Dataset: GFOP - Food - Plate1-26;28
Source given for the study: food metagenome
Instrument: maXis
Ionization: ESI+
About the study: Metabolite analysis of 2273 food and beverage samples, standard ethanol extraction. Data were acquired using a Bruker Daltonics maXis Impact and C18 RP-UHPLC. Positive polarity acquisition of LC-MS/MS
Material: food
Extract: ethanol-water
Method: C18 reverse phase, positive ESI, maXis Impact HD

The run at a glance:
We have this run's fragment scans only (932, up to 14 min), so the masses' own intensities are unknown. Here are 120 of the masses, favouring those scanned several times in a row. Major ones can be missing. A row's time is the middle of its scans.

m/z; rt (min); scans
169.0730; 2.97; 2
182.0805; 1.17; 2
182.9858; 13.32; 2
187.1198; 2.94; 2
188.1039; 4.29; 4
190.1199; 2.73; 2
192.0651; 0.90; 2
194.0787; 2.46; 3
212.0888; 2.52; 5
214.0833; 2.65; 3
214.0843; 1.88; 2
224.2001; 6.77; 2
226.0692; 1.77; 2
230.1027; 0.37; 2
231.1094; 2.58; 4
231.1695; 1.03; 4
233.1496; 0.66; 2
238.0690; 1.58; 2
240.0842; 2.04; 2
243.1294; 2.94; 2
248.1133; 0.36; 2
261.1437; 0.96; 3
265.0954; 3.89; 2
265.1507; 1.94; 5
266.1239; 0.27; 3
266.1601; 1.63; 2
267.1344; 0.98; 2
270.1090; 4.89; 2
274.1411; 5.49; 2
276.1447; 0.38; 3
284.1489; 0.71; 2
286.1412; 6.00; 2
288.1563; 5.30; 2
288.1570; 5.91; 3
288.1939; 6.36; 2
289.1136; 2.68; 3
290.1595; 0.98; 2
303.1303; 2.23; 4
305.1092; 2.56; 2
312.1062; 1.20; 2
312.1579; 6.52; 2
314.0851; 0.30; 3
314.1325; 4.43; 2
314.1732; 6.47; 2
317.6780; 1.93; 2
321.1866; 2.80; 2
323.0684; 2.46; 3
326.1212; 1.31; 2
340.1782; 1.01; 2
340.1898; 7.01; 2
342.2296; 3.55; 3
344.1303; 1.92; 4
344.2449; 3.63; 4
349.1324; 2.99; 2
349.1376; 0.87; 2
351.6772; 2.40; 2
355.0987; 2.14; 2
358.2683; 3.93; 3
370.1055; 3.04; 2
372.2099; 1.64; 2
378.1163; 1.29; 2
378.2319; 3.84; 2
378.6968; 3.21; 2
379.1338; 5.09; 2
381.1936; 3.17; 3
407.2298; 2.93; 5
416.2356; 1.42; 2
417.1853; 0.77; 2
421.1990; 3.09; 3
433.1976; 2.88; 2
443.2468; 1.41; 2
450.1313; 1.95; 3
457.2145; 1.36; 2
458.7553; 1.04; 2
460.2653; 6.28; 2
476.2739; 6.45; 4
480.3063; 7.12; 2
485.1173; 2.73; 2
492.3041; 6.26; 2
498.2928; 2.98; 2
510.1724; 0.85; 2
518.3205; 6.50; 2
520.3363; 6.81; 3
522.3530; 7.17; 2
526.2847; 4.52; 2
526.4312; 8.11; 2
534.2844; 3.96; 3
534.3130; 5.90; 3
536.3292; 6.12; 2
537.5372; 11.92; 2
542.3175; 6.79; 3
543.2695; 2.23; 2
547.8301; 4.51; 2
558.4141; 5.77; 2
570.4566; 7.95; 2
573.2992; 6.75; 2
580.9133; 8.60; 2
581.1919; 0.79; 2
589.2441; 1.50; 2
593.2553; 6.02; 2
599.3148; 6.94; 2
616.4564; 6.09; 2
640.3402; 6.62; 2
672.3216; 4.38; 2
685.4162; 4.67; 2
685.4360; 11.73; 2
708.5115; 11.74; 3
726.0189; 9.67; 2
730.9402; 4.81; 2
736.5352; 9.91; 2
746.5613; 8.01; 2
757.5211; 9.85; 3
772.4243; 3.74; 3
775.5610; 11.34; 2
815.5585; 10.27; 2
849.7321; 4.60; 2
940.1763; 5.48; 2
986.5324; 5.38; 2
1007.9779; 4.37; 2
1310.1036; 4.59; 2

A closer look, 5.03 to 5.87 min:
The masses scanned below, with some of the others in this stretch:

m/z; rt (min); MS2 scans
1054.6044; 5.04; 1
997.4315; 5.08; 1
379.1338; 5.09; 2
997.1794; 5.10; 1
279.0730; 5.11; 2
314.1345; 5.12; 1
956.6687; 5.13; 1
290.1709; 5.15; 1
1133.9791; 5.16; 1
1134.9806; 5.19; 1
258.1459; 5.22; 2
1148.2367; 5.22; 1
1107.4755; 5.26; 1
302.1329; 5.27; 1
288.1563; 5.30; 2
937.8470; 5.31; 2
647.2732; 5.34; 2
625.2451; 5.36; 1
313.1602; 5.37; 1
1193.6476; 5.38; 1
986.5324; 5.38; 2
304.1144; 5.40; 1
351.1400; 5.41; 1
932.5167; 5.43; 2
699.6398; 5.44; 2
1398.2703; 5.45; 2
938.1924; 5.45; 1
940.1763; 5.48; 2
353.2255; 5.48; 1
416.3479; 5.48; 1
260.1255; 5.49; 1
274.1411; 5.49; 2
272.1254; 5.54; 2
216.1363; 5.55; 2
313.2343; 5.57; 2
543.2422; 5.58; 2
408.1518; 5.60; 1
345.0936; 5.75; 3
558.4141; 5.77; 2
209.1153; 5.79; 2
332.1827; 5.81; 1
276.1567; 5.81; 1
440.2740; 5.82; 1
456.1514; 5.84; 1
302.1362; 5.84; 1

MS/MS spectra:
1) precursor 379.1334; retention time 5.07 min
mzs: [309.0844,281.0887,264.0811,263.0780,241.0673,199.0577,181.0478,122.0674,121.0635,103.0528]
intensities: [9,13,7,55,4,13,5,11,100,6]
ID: C19H23O8+; most likely C19H22O8 as [M+H]+. No structure assigned. Estimated probability 0.76.
Assigned peaks: 103.0528 = C8H7+; 121.0635 = C8H9O+; 181.0478 = C9H9O4+; 199.0577 = C9H11O5+; 263.0780 = C10H15O8+

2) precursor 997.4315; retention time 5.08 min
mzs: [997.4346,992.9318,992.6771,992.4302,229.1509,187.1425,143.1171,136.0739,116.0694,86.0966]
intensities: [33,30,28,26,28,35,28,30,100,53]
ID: Small ions: 116.0694 C5H10NO2+, 86.0966 C5H12N+. Commonly read as 86.0966 (leucine or isoleucine immonium), though other structures fit.

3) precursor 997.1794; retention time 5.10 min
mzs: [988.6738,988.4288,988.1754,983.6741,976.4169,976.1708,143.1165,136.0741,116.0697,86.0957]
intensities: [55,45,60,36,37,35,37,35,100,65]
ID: Small ions: 116.0697 C5H10NO2+, 86.0957 C5H12N+. Commonly read as 86.0957 (leucine or isoleucine immonium), though other structures fit.

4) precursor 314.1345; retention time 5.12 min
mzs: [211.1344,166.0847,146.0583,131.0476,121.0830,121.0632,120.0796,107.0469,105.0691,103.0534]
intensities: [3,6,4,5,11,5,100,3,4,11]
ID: C18H20NO4+; most likely C18H19NO4 as [M+H]+. No structure assigned. Estimated probability 0.94. Likely class: Carboxylic acids and derivatives.
Assigned peaks: 103.0534 = C8H7+; 105.0691 = C8H9+; 120.0796 = C8H10N+; 121.0632 = C8H9O+; 131.0476 = C9H7O+; 166.0847 = C9H12NO2+
Structure candidates for C18H19NO4 [M+H]+, most likely first: O=C(NC(Cc1ccccc1)C(=O)O)C(O)Cc1ccccc1 (in silico), p=13%; O=C(CCc1ccc(O)cc1)NC(Cc1ccccc1)C(=O)O, p=6%; 2-[[2-(4-methoxyphenyl)acetyl]amino]-3-phenylpropanoic acid, COc1ccc(CC(=O)NC(Cc2ccccc2)C(=O)O)cc1, p=4%; none of these, p=77%

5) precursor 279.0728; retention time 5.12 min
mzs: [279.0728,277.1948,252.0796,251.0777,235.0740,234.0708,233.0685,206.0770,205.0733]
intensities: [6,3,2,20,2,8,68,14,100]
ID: C16H11N2O3+; most likely C16H10N2O3 as [M+H]+. No structure assigned.

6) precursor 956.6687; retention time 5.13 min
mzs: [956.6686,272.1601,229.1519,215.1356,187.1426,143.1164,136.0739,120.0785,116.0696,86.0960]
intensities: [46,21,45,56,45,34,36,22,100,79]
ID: Small ions: 116.0696 C5H10NO2+, 86.0960 C5H12N+. Commonly read as 86.0960 (leucine or isoleucine immonium), though other structures fit.

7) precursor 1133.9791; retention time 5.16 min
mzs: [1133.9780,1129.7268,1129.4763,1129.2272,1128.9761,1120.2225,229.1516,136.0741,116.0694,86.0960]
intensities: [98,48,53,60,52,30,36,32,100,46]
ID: Small ions: 116.0694 C5H10NO2+, 86.0960 C5H12N+. Commonly read as 86.0960 (leucine or isoleucine immonium), though other structures fit.

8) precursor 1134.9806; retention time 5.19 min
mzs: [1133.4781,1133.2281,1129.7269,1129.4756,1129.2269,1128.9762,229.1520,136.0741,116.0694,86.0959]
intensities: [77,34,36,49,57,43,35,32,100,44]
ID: Small ions: 116.0694 C5H10NO2+, 86.0959 C5H12N+. Commonly read as 86.0959 (leucine or isoleucine immonium), though other structures fit.

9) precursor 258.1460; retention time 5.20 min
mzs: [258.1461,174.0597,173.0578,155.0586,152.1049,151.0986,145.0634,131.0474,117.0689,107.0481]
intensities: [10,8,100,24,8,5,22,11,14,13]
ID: Composition C16H20NO2+; not identified further. Estimated probability 1.00.
Assigned peaks: 107.0481 = C7H7O+; 117.0689 = C9H9+; 131.0474 = C9H7O+; 145.0634 = C10H9O+; 173.0578 = C11H9O2+ (loss of C5H11N); 258.1461 = C16H20NO2+ (precursor)

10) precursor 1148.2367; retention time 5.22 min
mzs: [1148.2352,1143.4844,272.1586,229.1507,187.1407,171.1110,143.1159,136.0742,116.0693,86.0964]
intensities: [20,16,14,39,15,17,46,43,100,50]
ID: Small ions: 116.0693 C5H10NO2+, 86.0964 C5H12N+. Commonly read as 86.0964 (leucine or isoleucine immonium), though other structures fit.

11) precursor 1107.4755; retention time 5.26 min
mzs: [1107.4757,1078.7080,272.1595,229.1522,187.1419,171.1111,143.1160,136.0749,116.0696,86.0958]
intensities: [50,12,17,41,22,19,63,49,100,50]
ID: Small ions: 116.0696 C5H10NO2+, 86.0958 C5H12N+. Commonly read as 86.0958 (leucine or isoleucine immonium), though other structures fit.

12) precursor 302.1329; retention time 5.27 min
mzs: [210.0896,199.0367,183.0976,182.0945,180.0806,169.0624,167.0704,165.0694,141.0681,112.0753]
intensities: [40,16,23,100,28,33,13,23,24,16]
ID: Formula candidates: C12H20N3O6+ 0.10.

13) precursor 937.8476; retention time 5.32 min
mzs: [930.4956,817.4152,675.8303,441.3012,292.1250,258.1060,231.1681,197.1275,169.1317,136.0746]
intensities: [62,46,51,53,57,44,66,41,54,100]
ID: Unassigned.

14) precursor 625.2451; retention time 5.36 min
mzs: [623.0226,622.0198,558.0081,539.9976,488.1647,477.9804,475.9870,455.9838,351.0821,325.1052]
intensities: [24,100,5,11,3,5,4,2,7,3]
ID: Ion formula probably C36H37N2O8+. This scan alone may not settle the call. Much of the strong signal is not assigned to this ion.

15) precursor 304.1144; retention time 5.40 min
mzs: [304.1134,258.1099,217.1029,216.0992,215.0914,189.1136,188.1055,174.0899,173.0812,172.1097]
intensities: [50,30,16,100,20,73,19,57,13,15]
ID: Precursor loses CH2O2 to 258.1099. Formula candidates: C11H18N3O7+ 0.18.

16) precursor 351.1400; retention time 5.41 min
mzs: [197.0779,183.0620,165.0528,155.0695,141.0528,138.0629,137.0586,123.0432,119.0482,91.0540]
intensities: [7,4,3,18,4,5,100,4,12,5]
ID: C18H23O7+; most likely C18H22O7 as [M+H]+. No structure assigned. Estimated probability 0.87. Likely class: Phenols.
Assigned peaks: 91.0540 = C7H7+; 119.0482 = C8H7O+; 123.0432 = C7H7O2+; 137.0586 = C8H9O2+; 155.0695 = C8H11O3+

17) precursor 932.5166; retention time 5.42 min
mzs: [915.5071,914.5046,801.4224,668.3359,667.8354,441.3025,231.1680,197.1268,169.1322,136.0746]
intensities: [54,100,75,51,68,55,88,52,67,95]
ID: Precursor loses H2O to 914.5046.

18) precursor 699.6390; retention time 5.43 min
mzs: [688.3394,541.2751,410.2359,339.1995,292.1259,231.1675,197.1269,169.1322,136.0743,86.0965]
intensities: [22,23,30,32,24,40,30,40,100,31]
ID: Small ions: 86.0965 C5H12N+. Commonly read as 86.0965 (leucine or isoleucine immonium), though other structures fit.

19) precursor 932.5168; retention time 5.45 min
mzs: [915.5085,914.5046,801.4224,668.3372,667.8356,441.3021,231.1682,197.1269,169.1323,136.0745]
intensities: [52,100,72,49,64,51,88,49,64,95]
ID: Ion formula probably C46H78NO18+. Another ion of the same compound would help confirm this. Estimated probability 0.53.
Assigned peaks: 668.3372 = C26H54NO18+; 801.4224 = C40H65O16+; 914.5046 = C46H76NO17+ (loss of H2O)

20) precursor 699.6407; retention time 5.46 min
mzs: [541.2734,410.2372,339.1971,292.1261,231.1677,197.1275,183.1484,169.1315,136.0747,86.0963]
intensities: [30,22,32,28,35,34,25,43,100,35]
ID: Small ions: 86.0963 C5H12N+. Commonly read as 86.0963 (leucine or isoleucine immonium), though other structures fit.

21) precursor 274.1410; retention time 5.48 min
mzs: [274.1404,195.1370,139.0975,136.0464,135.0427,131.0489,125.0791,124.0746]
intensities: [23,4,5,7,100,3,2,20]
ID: [M+H]+ of C16H19NO3, probably Piperamide-C5:1, O=C(C=CCCc1ccc2c(c1)OCO2)N1CCCC1. Estimated probability 0.71. Likely class: Benzodioxoles.
Assigned peaks: 124.0746 = C7H10NO+ (*C=CC(=O)N1CCCC1); 135.0427 = C8H7O2+ methylenedioxybenzyl or methoxybenzoyl; 274.1404 = C16H20NO3+ (precursor)
Structure candidates for C16H19NO3 [M+H]+, most likely first: Piperamide-C5:1, O=C(C=CCCc1ccc2c(c1)OCO2)N1CCCC1, p=71%; none of these, p=29%

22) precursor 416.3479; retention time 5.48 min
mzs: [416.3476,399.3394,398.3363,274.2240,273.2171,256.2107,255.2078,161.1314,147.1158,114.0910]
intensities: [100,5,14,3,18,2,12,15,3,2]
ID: Composition C27H46NO2+; not identified further.

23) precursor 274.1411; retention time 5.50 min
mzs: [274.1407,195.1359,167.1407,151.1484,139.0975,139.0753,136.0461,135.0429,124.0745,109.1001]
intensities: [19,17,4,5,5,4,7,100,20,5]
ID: Tentatively Piperamide-C5:1, O=C(C=CCCc1ccc2c(c1)OCO2)N1CCCC1 (C16H19NO3, [M+H]+). Estimated probability 0.69. Likely class: Benzodioxoles.
Assigned peaks: 109.1001 = C8H13+; 124.0745 = C7H10NO+; 135.0429 = C8H7O2+; 139.0753 = C8H11O2+; 274.1407 = C16H20NO3+ (precursor)
Structure candidates for C16H19NO3 [M+H]+, most likely first: Piperamide-C5:1, O=C(C=CCCc1ccc2c(c1)OCO2)N1CCCC1, p=69%; none of these, p=31%

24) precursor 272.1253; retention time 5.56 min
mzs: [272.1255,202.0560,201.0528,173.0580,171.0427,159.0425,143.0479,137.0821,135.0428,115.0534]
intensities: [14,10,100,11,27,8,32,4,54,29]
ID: Composition C16H18NO3+; not identified further. Estimated probability 1.00. Likely class: Benzodioxoles.
Assigned peaks: 115.0534 = C9H7+; 135.0428 = C8H7O2+; 143.0479 = C10H7O+; 159.0425 = C10H7O2+; 171.0427 = C11H7O2+; 173.0580 = C11H9O2+ (loss of C5H9NO); 201.0528 = C12H9O3+ (loss of C4H9N); 272.1255 = C16H18NO3+ (precursor)

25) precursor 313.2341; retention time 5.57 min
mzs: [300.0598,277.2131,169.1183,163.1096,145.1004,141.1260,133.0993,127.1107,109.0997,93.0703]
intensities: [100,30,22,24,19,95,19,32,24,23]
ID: C18H33O4+; most likely C18H32O4 as [M+H]+. No structure assigned. This scan alone may not settle the call. Estimated probability 0.73.
Assigned peaks: 93.0703 = C7H9+; 109.0997 = C8H13+; 127.1107 = C8H15O+; 133.0993 = C10H13+; 141.1260 = C9H17O+; 145.1004 = C11H13+; 163.1096 = C11H15O+; 277.2131 = C18H29O2+ (loss of 2 H2O)

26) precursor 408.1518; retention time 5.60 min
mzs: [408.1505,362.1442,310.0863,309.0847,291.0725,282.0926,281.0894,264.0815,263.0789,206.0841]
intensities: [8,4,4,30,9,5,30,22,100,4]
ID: C22H22N3O5+; most likely C22H21N3O5 as [M+H]+. No structure assigned. Estimated probability 0.93.
Assigned peaks: 281.0894 = C16H13N2O3+; 309.0847 = C17H13N2O4+ (loss of C5H9NO); 408.1505 = C22H22N3O5+ (precursor)
Structure candidates for C22H21N3O5 [M+H]+, most likely first: CC(C)C(NC(=O)c1cc2c([nH]c3ccccc32)c(-c2ccc(CO)o2)n1)C(=O)O (in silico), p=23%; none of these, p=77%

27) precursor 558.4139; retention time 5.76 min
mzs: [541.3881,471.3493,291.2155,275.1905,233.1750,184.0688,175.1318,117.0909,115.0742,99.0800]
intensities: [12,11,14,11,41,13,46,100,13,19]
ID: Tentatively PPG (9), CC(O)COC(C)COC(C)COC(C)COC(C)COC(C)COC(C)COC(C)COC(C)CO (C27H56O10, [M+NH4]+). Estimated probability 0.63. Likely class: Organooxygen compounds.
Assigned peaks: 99.0800 = C6H11O+; 115.0742 = C6H11O2+; 117.0909 = C6H13O2+; 175.1318 = C9H19O3+; 233.1750 = C12H25O4+; 291.2155 = C15H31O5+; 541.3881 = C27H57O10+ (loss of NH3)
Structure candidates for C27H56O10 [M+NH4]+, most likely first: PPG (9), CC(O)COC(C)COC(C)COC(C)COC(C)COC(C)COC(C)COC(C)COC(C)CO, p=63%; none of these, p=37%

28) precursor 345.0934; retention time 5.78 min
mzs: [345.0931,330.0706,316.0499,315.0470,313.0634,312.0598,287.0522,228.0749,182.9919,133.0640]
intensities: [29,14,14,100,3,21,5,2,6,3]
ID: [M+H]+ of C18H16O7, probably Nevadensin, COc1ccc(-c2cc(=O)c3c(O)c(OC)c(O)c(OC)c3o2)cc1. Estimated probability 0.79. Likely class: Flavonoids.
Assigned peaks: 287.0522 = C15H11O6+ (loss of C3H6O); 315.0470 = C16H11O7+ (loss of C2H6); 345.0931 = C18H17O7+ (precursor)
Structure candidates for C18H16O7 [M+H]+, most likely first: Nevadensin, COc1ccc(-c2cc(=O)c3c(O)c(OC)c(O)c(OC)c3o2)cc1, p=79%; none of these, p=21%

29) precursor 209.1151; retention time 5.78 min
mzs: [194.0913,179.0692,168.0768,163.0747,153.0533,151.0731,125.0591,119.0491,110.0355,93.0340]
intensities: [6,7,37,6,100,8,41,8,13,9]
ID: C12H17O3+; most likely C12H16O3 as [M+H]+. No structure assigned. Estimated probability 0.99. Likely class: Phenol ethers.
Assigned peaks: 93.0340 = C6H5O+; 119.0491 = C8H7O+ (loss of C4H10O2); 125.0591 = C7H9O2+ (loss of C5H8O); 153.0533 = C8H9O3+ (loss of C4H8); 163.0747 = C10H11O2+ (loss of C2H6O); 179.0692 = C10H11O3+ (loss of C2H6)
Structure candidates for C12H16O3 [M+H]+, most likely first: Elemicin, C=CCc1cc(OC)c(OC)c(OC)c1, p=55%; gamma-Asarone, C=CCc1cc(OC)c(OC)cc1OC, p=20%; none of these, p=25%

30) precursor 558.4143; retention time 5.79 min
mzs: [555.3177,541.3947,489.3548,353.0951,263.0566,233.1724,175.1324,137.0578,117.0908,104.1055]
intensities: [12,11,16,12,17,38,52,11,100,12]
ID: Tentatively PPG (9), CC(O)COC(C)COC(C)COC(C)COC(C)COC(C)COC(C)COC(C)COC(C)CO (C27H56O10, [M+NH4]+). Estimated probability 0.62. Likely class: Organooxygen compounds. This scan alone may not settle the call.
Assigned peaks: 117.0908 = C6H13O2+; 137.0578 = C8H9O2+; 175.1324 = C9H19O3+; 233.1724 = C12H25O4+; 541.3947 = C27H57O10+ (loss of NH3)
Structure candidates for C27H56O10 [M+NH4]+, most likely first: PPG (9), CC(O)COC(C)COC(C)COC(C)COC(C)COC(C)COC(C)COC(C)COC(C)CO, p=62%; none of these, p=38%

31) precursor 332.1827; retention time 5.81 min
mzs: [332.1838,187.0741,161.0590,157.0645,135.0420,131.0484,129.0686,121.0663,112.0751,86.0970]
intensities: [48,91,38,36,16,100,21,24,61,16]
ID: Composition C19H26NO4+; not identified further. Estimated probability 0.99. Likely class: Benzodioxoles.
Assigned peaks: 86.0970 = C5H12N+; 112.0751 = C6H10NO+; 121.0663 = C8H9O+; 129.0686 = C10H9+; 131.0484 = C9H7O+; 135.0420 = C8H7O2+; 157.0645 = C11H9O+; 161.0590 = C10H9O2+; 187.0741 = C12H11O2+; 332.1838 = C19H26NO4+ (precursor)

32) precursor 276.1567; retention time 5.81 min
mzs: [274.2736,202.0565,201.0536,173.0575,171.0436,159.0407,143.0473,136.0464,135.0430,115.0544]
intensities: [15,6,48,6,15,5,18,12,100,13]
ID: Composition C16H22NO3+; not identified further. Estimated probability 1.00. Likely class: Benzodioxoles.
Assigned peaks: 115.0544 = C9H7+; 135.0430 = C8H7O2+; 143.0473 = C10H7O+; 173.0575 = C11H9O2+

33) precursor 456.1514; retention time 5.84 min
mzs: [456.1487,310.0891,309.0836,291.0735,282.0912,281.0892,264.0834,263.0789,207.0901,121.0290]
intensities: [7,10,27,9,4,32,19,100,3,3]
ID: C26H22N3O5+; most likely C26H21N3O5 as [M+H]+. No structure assigned. Estimated probability 0.92.
Assigned peaks: 281.0892 = C16H13N2O3+; 291.0735 = C17H11N2O3+; 309.0836 = C17H13N2O4+
Structure candidates for C26H21N3O5 [M+H]+, most likely first: O=C(NC(Cc1ccccc1)C(=O)O)c1cc2c([nH]c3ccccc32)c(-c2ccc(CO)o2)n1 (in silico), p=21%; none of these, p=79%

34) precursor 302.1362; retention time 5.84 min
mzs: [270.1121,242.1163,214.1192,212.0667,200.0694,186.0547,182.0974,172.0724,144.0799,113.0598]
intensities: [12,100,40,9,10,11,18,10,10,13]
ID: C17H20NO4+; most likely C17H19NO4 as [M+H]+. No structure assigned. Estimated probability 0.84.
Assigned peaks: 113.0598 = C6H9O2+; 144.0799 = C10H10N+; 182.0974 = C13H12N+; 186.0547 = C11H8NO2+; 200.0694 = C12H10NO2+; 242.1163 = C15H16NO2+ (loss of C2H4O2); 270.1121 = C16H16NO3+ (loss of CH4O)
Structure candidates for C17H19NO4 [M+H]+, most likely first: COC(=O)C(C)N(C(=O)c1ccco1)c1c(C)cccc1C, p=23%; COc1c2c(nc3ccccc13)OC(C)(C)C(OC(C)=O)C2, p=3%; none of these, p=74%

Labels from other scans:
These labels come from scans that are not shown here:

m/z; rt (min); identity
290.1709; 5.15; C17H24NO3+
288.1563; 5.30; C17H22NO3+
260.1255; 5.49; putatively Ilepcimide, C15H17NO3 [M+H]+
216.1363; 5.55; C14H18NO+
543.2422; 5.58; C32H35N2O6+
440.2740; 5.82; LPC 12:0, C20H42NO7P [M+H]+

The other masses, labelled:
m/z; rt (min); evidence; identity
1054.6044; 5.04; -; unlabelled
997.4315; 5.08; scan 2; unlabelled
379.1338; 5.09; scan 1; probably C19H22O8 [M+H]+
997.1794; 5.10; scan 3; unlabelled
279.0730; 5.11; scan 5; probably C16H10N2O3 [M+H]+
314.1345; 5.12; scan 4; probably C18H19NO4 [M+H]+
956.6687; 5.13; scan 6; unlabelled
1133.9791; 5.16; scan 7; unlabelled
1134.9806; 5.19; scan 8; unlabelled
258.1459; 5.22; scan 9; C16H20NO2+
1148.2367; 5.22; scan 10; unlabelled
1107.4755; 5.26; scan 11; unlabelled
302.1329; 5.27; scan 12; unlabelled
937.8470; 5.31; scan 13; unlabelled
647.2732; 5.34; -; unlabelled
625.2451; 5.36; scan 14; tentatively C36H37N2O8+ (the spectrum may be mixed)
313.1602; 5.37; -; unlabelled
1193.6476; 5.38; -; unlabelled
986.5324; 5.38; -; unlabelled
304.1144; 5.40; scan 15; unlabelled
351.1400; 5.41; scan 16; probably C18H22O7 [M+H]+
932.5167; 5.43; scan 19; tentatively C46H78NO18+
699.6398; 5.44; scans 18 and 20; unlabelled
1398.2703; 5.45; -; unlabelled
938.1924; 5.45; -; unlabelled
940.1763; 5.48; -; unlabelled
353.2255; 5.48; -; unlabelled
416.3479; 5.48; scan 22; probably C27H46NO2+
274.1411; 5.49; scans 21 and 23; likely Piperamide-C5:1, C16H19NO3 [M+H]+
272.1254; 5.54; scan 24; C16H18NO3+
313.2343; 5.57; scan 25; probably C18H32O4 [M+H]+
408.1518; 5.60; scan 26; probably C22H21N3O5 [M+H]+
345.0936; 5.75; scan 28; likely Nevadensin, C18H16O7 [M+H]+
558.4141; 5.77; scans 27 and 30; tentatively PPG (9), C27H56O10 [M+NH4]+, usually a lab contaminant
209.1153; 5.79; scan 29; probably C12H16O3 [M+H]+
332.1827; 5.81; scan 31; C19H26NO4+
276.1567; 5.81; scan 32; C16H22NO3+
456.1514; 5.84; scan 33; probably C26H21N3O5 [M+H]+
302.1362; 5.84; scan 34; probably C17H19NO4 [M+H]+